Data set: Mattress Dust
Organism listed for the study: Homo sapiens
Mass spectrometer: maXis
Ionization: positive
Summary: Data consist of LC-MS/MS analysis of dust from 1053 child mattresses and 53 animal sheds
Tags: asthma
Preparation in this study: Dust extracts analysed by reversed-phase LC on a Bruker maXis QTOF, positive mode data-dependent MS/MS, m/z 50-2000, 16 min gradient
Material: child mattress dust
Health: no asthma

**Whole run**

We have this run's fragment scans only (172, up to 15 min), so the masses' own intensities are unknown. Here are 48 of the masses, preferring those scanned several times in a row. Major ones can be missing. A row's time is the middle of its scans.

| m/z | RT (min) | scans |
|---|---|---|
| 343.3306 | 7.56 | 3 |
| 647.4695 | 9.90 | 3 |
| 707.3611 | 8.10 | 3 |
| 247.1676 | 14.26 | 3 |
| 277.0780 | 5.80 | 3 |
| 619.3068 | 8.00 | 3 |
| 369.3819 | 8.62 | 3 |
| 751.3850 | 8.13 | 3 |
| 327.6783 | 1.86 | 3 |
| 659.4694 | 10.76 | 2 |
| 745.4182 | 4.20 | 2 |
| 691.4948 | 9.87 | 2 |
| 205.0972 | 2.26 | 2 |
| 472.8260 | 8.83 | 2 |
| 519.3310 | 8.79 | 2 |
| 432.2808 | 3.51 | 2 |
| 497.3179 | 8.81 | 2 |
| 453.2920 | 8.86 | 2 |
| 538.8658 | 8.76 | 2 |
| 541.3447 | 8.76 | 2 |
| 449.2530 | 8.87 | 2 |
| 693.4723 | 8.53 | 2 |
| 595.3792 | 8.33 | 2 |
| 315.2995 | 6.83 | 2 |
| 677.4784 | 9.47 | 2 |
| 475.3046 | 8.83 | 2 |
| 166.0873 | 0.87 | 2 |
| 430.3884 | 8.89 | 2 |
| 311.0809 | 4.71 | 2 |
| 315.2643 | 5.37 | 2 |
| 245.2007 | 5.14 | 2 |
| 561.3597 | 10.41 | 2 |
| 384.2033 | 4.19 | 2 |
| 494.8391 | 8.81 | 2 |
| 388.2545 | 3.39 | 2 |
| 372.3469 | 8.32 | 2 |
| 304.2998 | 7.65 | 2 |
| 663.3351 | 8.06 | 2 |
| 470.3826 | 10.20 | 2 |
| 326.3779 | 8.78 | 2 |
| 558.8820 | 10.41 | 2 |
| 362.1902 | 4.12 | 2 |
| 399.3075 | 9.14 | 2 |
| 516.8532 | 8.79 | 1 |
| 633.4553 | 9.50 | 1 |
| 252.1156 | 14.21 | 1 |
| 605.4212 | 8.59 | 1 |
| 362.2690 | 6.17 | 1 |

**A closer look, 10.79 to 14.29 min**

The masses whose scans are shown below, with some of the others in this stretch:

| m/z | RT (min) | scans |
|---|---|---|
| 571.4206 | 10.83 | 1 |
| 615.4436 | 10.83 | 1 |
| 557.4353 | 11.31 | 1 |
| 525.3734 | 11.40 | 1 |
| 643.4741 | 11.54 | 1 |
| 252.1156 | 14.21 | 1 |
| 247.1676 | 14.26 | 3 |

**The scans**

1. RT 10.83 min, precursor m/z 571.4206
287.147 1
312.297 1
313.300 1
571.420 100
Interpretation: Ion formula C30H60NaO8+; adduct and structure open. Another ion of the same compound would help confirm this.

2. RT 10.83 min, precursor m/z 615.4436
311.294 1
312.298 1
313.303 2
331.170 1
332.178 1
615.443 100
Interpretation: Ion formula C32H64NaO9+; adduct and structure open. Another ion of the same compound would help confirm this.

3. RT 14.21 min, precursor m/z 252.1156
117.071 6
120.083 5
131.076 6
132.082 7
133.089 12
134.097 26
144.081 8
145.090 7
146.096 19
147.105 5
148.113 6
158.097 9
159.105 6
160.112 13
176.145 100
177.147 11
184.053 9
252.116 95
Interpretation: Fragments with one fitting formula: 160.112 C11H14N+. Formula candidates: C12H18N3OS+, score 0.30. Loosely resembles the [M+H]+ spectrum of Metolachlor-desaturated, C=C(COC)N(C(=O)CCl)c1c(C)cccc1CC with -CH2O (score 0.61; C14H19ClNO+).

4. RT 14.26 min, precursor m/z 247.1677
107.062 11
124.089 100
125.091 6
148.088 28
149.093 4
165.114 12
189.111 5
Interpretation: Best ion formula, uncertain: C12H19N6+.
Peak assignments: m/z 189.111 C10H13N4+ loss of C2H6N2 | m/z 165.114 C8H13N4+ loss of C4H6N2 | m/z 148.088 C8H10N3+ loss of C4H9N3 | m/z 124.089 C6H10N3+ loss of C6H9N3 | m/z 107.062 C6H7N2+ loss of C6H12N4

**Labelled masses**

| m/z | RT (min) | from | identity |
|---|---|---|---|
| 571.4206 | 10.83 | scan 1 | probably C30H60NaO8+ |
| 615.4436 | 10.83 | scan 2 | probably C32H64NaO9+ |
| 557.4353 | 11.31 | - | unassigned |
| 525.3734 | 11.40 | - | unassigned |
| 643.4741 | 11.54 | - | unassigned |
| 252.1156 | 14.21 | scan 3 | unassigned |
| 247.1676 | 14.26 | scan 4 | tentatively C12H19N6+ |